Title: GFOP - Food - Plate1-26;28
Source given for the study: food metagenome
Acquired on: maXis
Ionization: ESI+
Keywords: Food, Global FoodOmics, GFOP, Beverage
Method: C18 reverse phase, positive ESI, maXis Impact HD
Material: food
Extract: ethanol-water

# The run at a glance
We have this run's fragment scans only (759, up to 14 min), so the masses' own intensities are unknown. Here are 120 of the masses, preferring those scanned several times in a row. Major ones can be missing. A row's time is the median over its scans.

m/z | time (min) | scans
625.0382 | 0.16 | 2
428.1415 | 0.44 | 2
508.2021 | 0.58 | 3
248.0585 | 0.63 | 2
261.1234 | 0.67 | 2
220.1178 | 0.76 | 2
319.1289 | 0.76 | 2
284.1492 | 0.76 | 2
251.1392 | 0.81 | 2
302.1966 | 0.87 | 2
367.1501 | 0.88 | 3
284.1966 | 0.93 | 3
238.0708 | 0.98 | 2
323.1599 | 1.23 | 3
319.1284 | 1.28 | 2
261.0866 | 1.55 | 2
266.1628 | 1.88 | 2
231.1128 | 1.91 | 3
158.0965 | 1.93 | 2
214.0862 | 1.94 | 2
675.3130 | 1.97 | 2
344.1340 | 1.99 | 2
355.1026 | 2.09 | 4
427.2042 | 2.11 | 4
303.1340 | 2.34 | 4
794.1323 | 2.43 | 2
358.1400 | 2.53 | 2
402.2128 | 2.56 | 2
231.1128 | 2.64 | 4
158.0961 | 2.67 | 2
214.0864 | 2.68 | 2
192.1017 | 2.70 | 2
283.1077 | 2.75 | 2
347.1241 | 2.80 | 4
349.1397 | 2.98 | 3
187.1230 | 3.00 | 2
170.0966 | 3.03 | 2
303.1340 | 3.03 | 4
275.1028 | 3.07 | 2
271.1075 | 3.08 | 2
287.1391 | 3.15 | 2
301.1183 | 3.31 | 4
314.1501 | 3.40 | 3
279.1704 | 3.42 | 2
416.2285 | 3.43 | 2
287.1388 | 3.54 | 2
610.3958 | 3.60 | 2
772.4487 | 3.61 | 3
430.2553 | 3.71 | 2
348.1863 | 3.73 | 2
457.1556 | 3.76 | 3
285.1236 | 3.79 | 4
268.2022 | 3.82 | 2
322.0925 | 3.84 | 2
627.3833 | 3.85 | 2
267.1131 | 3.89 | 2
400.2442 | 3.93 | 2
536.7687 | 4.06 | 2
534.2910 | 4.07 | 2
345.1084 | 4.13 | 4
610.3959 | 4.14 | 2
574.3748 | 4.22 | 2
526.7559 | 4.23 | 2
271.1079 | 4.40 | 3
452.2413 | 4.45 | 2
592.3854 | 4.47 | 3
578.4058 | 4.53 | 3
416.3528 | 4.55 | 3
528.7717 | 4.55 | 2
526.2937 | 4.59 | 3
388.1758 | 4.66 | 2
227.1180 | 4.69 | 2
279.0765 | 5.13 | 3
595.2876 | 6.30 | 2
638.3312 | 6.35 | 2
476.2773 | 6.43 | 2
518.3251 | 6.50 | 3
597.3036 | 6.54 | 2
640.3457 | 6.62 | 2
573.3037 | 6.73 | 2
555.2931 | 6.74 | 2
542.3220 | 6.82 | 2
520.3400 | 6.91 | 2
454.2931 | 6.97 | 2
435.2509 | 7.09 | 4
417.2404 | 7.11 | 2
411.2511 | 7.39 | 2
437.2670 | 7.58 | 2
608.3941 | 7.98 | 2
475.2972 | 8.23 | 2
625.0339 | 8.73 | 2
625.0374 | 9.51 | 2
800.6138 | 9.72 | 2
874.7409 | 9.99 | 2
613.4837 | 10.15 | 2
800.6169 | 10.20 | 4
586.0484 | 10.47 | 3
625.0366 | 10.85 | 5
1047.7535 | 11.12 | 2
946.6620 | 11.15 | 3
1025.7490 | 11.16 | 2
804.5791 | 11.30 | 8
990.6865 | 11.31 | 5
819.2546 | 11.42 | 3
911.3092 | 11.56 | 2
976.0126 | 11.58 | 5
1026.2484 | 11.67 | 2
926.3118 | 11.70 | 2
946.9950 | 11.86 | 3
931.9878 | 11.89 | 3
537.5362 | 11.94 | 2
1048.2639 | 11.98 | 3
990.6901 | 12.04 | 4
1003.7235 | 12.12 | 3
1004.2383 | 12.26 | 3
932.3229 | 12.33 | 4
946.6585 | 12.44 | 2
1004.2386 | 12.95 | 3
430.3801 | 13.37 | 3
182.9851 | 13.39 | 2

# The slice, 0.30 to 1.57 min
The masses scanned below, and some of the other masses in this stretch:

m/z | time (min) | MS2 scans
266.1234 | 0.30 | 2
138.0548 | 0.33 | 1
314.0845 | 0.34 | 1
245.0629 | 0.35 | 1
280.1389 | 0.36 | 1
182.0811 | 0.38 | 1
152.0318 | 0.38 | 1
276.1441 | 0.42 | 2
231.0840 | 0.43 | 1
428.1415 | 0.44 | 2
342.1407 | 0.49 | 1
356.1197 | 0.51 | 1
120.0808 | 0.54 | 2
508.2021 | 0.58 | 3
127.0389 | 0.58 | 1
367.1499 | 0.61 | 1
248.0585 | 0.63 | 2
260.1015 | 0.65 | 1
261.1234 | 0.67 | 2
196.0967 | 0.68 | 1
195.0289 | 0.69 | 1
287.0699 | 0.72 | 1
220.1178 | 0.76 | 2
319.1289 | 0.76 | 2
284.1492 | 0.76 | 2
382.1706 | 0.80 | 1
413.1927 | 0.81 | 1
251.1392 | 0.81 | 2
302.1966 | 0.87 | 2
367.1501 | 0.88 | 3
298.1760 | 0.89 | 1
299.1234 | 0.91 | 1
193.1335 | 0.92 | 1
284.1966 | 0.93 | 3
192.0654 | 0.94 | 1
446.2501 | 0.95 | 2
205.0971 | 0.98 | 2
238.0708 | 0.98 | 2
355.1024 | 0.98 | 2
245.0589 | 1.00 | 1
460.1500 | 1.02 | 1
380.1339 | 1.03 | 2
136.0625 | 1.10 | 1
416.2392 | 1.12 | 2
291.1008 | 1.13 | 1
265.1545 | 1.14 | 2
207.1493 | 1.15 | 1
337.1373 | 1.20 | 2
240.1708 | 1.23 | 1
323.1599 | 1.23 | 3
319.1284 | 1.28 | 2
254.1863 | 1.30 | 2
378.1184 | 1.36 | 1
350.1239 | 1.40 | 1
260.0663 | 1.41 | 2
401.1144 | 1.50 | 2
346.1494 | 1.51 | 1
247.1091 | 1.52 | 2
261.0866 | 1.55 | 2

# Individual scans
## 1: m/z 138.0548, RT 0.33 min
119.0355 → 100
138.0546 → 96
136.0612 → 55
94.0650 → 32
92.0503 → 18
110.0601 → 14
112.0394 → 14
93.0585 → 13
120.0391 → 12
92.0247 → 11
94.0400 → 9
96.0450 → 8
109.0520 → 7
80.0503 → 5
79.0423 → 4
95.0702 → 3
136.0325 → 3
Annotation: Mass differences fit CO to 110.0601, CO2 to 94.0650, CH2O2 to 92.0503. The ion is C7H8NO2+.

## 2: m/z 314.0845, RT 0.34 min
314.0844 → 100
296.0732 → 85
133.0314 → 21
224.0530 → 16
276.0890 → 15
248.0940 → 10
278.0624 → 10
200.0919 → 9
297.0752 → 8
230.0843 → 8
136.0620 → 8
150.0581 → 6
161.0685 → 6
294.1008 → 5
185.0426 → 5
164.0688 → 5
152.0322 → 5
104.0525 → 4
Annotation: Mass differences fit H2O to 296.0732, 2 H2O to 278.0624. Best ion formula, uncertain: C11H17NNaO8+.
Possible structures for C11H17NO8 [M+Na]+ (probability):
- N-Fructosyl pyroglutamate, O=C(O)C1CCC(=O)N1CC1(O)OC(CO)C(O)C1O (8%)
- O=C(O)C1CCC(=O)N1CC1(O)OCC(O)C(O)C1O (6%)
- O=CC(OC(=O)C1CCC(=O)N1)C(O)C(O)C(O)CO (in silico) (3%)
- not listed (83%)

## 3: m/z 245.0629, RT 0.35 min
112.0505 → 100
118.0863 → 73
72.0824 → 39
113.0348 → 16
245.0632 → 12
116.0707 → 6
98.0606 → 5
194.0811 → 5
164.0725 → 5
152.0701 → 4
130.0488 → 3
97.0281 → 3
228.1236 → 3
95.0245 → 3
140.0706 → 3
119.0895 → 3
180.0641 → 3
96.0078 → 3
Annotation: Fragments with one fitting formula: 113.0348 C4H5N2O2+, 112.0505 C4H6N3O+.

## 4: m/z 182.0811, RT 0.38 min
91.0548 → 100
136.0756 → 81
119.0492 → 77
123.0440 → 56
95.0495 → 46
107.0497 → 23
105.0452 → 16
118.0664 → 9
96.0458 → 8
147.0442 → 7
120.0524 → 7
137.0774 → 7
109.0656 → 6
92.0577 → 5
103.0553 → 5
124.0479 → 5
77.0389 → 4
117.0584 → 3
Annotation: [M+H]+ of Tyrosine (C9H11NO3); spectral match. NC(Cc1ccc(O)cc1)C(=O)O

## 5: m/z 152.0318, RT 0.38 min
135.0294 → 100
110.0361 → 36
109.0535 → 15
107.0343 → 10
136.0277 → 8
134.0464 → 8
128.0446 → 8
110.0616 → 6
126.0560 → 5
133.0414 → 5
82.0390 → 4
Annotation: [M+Na]+ of C5H7NO3; best candidate, uncertain: Pyroglutamic acid, O=C1CCC(C(=O)O)N1. Another ion of the same compound would help confirm this.

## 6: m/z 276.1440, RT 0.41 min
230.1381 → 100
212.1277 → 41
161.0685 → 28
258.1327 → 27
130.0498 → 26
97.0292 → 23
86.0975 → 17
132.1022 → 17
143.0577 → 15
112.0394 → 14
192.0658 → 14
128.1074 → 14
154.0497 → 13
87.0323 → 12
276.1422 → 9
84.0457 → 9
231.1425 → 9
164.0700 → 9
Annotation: The ion is C12H22NO6+.

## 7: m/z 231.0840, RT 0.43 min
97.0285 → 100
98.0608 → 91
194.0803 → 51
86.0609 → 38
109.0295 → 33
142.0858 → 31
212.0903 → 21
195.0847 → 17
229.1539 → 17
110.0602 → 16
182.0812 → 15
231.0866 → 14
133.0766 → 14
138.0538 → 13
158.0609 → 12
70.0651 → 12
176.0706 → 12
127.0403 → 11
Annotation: Fragments with one fitting formula: 133.0766 C8H9N2+, 110.0602 C6H8NO+, 70.0651 C4H8N+.

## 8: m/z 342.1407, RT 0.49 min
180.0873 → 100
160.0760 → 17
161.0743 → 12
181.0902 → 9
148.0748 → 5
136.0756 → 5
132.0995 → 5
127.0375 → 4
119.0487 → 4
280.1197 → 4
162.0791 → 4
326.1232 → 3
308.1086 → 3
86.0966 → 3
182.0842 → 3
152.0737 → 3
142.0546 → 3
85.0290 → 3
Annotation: Mass differences fit C6H10O5 to 180.0873.

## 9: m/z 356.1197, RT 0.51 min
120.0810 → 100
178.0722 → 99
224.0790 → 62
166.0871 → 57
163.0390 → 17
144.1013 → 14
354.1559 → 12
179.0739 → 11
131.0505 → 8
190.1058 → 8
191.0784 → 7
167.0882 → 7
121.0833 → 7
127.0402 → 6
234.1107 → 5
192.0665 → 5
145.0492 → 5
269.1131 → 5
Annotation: [M+H]+ of C13H17N5O7; a weak lead is CC(Nc1nc(O)c2ncn(C3OC(CO)C(O)C3O)c2n1)C(=O)O or something close to it.
Possible structures for C13H17N5O7 [M+H]+ (probability):
- CC(Nc1nc(O)c2ncn(C3OC(CO)C(O)C3O)c2n1)C(=O)O (40%)
- Asperopterin A, Cn1c(=O)c(COC2OC(CO)C(O)C2O)nc2c(O)nc(=N)[nH]c21 (4%)
- not listed (56%)

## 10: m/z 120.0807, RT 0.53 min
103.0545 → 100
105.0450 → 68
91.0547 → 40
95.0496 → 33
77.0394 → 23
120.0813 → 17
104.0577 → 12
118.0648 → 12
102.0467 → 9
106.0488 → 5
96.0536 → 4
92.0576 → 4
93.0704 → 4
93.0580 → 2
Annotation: The ion is C8H10N+. Possibly formed in the source.

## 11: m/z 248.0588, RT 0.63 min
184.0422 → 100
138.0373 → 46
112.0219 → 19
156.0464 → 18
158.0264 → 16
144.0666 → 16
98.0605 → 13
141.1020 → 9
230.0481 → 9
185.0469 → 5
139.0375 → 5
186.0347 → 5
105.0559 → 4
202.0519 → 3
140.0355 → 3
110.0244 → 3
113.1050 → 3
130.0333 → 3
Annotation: Mass differences fit CH2O2 + H2O to 184.0422. Best ion formula, uncertain: C9H14NO5S+.

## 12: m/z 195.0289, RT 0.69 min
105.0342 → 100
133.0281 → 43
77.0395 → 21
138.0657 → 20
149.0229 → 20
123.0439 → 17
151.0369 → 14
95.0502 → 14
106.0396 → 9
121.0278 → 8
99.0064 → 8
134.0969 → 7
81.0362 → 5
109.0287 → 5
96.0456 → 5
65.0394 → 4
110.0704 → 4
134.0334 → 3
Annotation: Mass differences fit CH2O2 to 149.0229. C9H7O5+; most likely C9H6O5 as [M+H]+. No structure assigned. This scan alone may not settle the call.
Possible structures for C9H6O5 [M+H]+ (probability):
- 3,6,7-Trihydroxycoumarin, O=c1oc2cc(O)c(O)cc2cc1O (6%)
- 3,7,8-trihydroxychromen-2-one, O=c1oc2c(O)c(O)ccc2cc1O (4%)
- not listed (90%)

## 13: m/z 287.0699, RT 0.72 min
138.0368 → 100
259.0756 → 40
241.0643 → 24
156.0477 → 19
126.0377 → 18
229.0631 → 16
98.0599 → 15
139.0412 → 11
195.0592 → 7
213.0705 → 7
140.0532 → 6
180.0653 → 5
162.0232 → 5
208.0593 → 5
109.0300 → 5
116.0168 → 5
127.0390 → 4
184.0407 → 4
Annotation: Mass differences fit CO to 259.0756, CH2O2 to 241.0643. Best ion formula, uncertain: C11H15N2O5S+.

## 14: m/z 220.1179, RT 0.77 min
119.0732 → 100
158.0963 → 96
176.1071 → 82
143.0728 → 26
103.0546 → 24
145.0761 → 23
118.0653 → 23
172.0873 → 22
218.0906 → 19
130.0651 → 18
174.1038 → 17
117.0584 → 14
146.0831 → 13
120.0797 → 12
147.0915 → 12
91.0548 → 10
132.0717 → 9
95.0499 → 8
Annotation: The ion is C9H18NO5+. This scan alone may not settle the call. Much of the strong signal is not assigned to this ion.

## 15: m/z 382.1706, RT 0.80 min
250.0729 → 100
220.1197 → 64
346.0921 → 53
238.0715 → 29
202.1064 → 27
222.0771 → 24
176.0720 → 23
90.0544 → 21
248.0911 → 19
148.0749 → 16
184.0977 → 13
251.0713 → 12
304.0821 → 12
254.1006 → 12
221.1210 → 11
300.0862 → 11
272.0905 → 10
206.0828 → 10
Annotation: Mass differences fit C6H12O6 to 202.1064. The ion is C15H28NO10+. This scan alone may not settle the call.

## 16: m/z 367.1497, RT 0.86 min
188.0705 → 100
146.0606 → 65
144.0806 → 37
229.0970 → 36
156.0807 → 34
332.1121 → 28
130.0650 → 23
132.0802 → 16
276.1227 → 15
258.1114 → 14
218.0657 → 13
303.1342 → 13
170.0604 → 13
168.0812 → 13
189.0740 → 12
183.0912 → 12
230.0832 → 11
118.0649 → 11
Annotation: Level 3: C17H22N2O7 | [M+H]+ | 1-beta-D-Glucopyranosyl-L-tryptophan or isomer | NC(Cc1cn(C2OC(CO)C(O)C(O)C2O)c2ccccc12)C(=O)O

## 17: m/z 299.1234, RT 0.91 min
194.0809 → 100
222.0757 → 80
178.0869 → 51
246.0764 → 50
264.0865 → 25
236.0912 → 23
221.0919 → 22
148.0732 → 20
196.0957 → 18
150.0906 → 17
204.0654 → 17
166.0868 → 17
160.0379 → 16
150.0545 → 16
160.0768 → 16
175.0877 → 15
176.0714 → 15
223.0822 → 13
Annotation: Mass differences fit H2O + NH3 to 264.0865. Best ion formula, uncertain: C13H19N2O6+.

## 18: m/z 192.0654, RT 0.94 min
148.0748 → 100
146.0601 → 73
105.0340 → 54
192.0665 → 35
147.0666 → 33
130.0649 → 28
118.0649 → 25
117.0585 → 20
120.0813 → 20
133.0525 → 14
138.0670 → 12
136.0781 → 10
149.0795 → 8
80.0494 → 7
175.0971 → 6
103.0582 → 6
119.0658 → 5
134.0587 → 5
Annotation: Mass differences fit CO2 to 148.0748, CH2O2 to 146.0601, C2H2O3 to 118.0649. C10H10NO3+; most likely C10H9NO3 as [M+H]+. No structure assigned.

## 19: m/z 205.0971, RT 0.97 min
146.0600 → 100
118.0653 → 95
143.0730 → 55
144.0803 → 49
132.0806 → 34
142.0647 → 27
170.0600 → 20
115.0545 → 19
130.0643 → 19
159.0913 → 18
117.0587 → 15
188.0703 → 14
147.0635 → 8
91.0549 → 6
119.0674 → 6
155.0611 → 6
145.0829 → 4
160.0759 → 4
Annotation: Neutral formula C11H12N2O2 ([M+H]+); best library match Tryptophan, SMILES NC(Cc1c[nH]c2ccccc12)C(=O)O.

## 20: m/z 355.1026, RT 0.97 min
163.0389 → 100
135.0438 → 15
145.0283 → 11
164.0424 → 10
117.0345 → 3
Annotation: Putatively Chlorogenic Acid (C16H18O9, [M+H]+): c1(C=CC(=O)OC2CC(O)(C(=O)O)CC(O)C2O)ccc(O)c(O)c1 The spectrum does not separate it from Cryptochlorogenic acid (O=C(C=Cc1ccc(O)c(O)c1)OC1C(O)CC(O)(C(=O)O)CC1O).

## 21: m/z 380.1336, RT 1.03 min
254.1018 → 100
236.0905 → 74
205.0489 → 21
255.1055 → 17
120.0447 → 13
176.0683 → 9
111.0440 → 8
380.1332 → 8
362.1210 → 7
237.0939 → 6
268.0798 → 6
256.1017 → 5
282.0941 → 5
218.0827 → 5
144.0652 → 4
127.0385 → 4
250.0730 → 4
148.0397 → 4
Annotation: Best ion formula, uncertain: C18H22NO8+.

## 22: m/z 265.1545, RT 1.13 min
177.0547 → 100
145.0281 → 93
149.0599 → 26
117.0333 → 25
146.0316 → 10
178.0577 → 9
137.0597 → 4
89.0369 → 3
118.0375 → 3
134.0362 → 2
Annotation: Neutral formula C14H20N2O3 ([M+H]+); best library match Feruloylputrescine, SMILES C(=CC(=O)NCCCCN)c1ccc(O)c(OC)c1.

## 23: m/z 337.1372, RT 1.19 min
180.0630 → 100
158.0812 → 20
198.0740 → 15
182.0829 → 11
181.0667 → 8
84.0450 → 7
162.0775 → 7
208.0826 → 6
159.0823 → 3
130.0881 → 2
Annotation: Best ion formula, uncertain: C14H22N2NaO6+. Another ion of the same compound would help confirm this.

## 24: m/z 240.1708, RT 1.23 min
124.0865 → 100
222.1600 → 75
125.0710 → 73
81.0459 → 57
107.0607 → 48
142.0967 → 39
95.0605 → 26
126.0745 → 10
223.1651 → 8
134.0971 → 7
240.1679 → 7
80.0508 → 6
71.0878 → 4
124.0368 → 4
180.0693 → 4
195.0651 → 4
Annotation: Mass differences fit H2O to 222.1600. [M+H]+ of C12H21N3O2, probably CCCCCC(=O)NC(CO)Cc1cnc[nH]1.
Possible structures for C12H21N3O2 [M+H]+ (probability):
- CCCCCC(=O)NC(CO)Cc1cnc[nH]1 (73%)
- not listed (27%)

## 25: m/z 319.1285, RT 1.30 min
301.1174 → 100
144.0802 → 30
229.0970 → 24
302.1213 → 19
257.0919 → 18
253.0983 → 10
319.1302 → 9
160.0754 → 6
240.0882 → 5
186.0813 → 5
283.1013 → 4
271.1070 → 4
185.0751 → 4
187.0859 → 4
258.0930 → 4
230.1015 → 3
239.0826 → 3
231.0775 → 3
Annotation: Mass differences fit H2O to 301.1174. C16H19N2O5+; most likely C16H18N2O5 as [M+H]+. No structure assigned.

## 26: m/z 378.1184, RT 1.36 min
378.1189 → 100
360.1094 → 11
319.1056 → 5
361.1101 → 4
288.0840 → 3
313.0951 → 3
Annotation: The ion is C18H20NO8+. This scan alone may not settle the call.

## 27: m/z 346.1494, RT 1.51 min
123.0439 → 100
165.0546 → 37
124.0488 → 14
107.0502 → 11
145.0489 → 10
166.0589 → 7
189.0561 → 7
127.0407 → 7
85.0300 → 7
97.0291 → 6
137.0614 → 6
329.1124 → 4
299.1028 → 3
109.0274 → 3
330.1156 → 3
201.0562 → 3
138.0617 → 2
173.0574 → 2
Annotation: Fragments with one fitting formula: 123.0439 C7H7O2+, 97.0291 C5H5O2+.

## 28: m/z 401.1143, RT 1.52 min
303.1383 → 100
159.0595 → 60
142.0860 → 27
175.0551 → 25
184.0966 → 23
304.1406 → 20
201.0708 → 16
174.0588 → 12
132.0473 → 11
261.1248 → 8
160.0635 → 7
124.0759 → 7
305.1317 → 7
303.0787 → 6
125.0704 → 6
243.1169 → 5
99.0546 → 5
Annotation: Mass differences fit H3PO4 to 303.1383. [M+H]+ of C13H25N2O8PS; best candidate, uncertain: S-acetylphosphopantotheine, CC(=O)SCCNC(=O)CCNC(=O)C(O)C(C)(C)COP(=O)(O)O.
Possible structures for C13H25N2O8PS [M+H]+ (probability):
- S-acetylphosphopantotheine, CC(=O)SCCNC(=O)CCNC(=O)C(O)C(C)(C)COP(=O)(O)O (68%)
- not listed (32%)

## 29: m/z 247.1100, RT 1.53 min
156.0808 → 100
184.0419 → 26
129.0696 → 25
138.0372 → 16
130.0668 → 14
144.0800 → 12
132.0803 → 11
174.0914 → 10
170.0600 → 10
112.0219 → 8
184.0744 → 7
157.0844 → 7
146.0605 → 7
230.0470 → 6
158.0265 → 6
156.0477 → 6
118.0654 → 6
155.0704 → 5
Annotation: Best ion formula, uncertain: C10H19N2O3S+. The call may need more than this one scan.

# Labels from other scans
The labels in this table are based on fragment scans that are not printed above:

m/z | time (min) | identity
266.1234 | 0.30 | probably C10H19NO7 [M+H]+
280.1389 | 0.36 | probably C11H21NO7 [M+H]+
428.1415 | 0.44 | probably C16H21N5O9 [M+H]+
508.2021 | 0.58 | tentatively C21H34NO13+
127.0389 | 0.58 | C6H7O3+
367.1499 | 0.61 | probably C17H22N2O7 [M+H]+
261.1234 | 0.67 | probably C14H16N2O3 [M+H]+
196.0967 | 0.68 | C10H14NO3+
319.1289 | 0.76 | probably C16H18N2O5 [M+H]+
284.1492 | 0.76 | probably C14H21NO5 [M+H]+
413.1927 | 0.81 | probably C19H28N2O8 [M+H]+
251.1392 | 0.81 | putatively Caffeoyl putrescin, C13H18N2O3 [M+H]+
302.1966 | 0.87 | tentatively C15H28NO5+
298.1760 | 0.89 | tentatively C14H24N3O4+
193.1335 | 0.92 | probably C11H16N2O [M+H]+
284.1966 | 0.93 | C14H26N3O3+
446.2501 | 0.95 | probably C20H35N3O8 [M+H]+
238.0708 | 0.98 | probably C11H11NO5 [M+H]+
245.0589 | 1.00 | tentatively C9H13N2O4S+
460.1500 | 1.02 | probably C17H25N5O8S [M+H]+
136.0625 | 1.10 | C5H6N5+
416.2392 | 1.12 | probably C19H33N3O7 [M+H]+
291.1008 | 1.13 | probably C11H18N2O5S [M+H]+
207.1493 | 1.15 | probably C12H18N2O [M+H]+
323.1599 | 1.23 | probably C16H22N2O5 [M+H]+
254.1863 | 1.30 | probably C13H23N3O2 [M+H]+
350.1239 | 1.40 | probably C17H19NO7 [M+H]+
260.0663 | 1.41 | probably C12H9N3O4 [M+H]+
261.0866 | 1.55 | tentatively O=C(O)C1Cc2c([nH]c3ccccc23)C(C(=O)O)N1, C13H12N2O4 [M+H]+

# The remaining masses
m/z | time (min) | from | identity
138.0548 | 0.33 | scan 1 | probably C7H8NO2+
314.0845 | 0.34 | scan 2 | tentatively C11H17NNaO8+
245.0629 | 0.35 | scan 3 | not assigned
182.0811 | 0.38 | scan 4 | putatively Tyrosine, C9H11NO3 [M+H]+
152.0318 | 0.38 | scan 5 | tentatively Pyroglutamic acid, C5H7NO3 [M+Na]+
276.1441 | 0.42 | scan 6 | C12H22NO6+
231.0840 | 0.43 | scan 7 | not assigned
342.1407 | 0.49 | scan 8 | not assigned
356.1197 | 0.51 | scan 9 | tentatively CC(Nc1nc(O)c2ncn(C3OC(CO)C(O)C3O)c2n1)C(=O)O or an isomer, C13H17N5O7 [M+H]+
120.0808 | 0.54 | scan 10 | C8H10N+
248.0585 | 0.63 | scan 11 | tentatively C9H14NO5S+
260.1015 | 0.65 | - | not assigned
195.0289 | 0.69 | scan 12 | probably C9H6O5 [M+H]+
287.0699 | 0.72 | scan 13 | tentatively C11H15N2O5S+
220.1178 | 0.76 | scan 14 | probably C9H18NO5+ (the spectrum may be mixed)
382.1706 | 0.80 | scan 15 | probably C15H28NO10+
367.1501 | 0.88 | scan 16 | tentatively 1-beta-D-Glucopyranosyl-L-tryptophan or an isomer, C17H22N2O7 [M+H]+
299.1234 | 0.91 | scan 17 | tentatively C13H19N2O6+
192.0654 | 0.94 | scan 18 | probably C10H9NO3 [M+H]+
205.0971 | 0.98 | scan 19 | putatively Tryptophan, C11H12N2O2 [M+H]+
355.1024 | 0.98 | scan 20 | putatively Chlorogenic Acid or an isomer, C16H18O9 [M+H]+
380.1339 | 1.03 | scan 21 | tentatively C18H22NO8+
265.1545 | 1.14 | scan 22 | putatively Feruloylputrescine, C14H20N2O3 [M+H]+
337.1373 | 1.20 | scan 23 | tentatively C14H22N2NaO6+
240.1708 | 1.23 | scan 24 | likely CCCCCC(=O)NC(CO)Cc1cnc[nH]1, C12H21N3O2 [M+H]+
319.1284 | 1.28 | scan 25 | probably C16H18N2O5 [M+H]+
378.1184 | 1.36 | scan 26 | probably C18H20NO8+
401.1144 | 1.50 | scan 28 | tentatively S-acetylphosphopantotheine, C13H25N2O8PS [M+H]+
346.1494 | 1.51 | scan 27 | not assigned
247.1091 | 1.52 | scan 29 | tentatively C10H19N2O3S+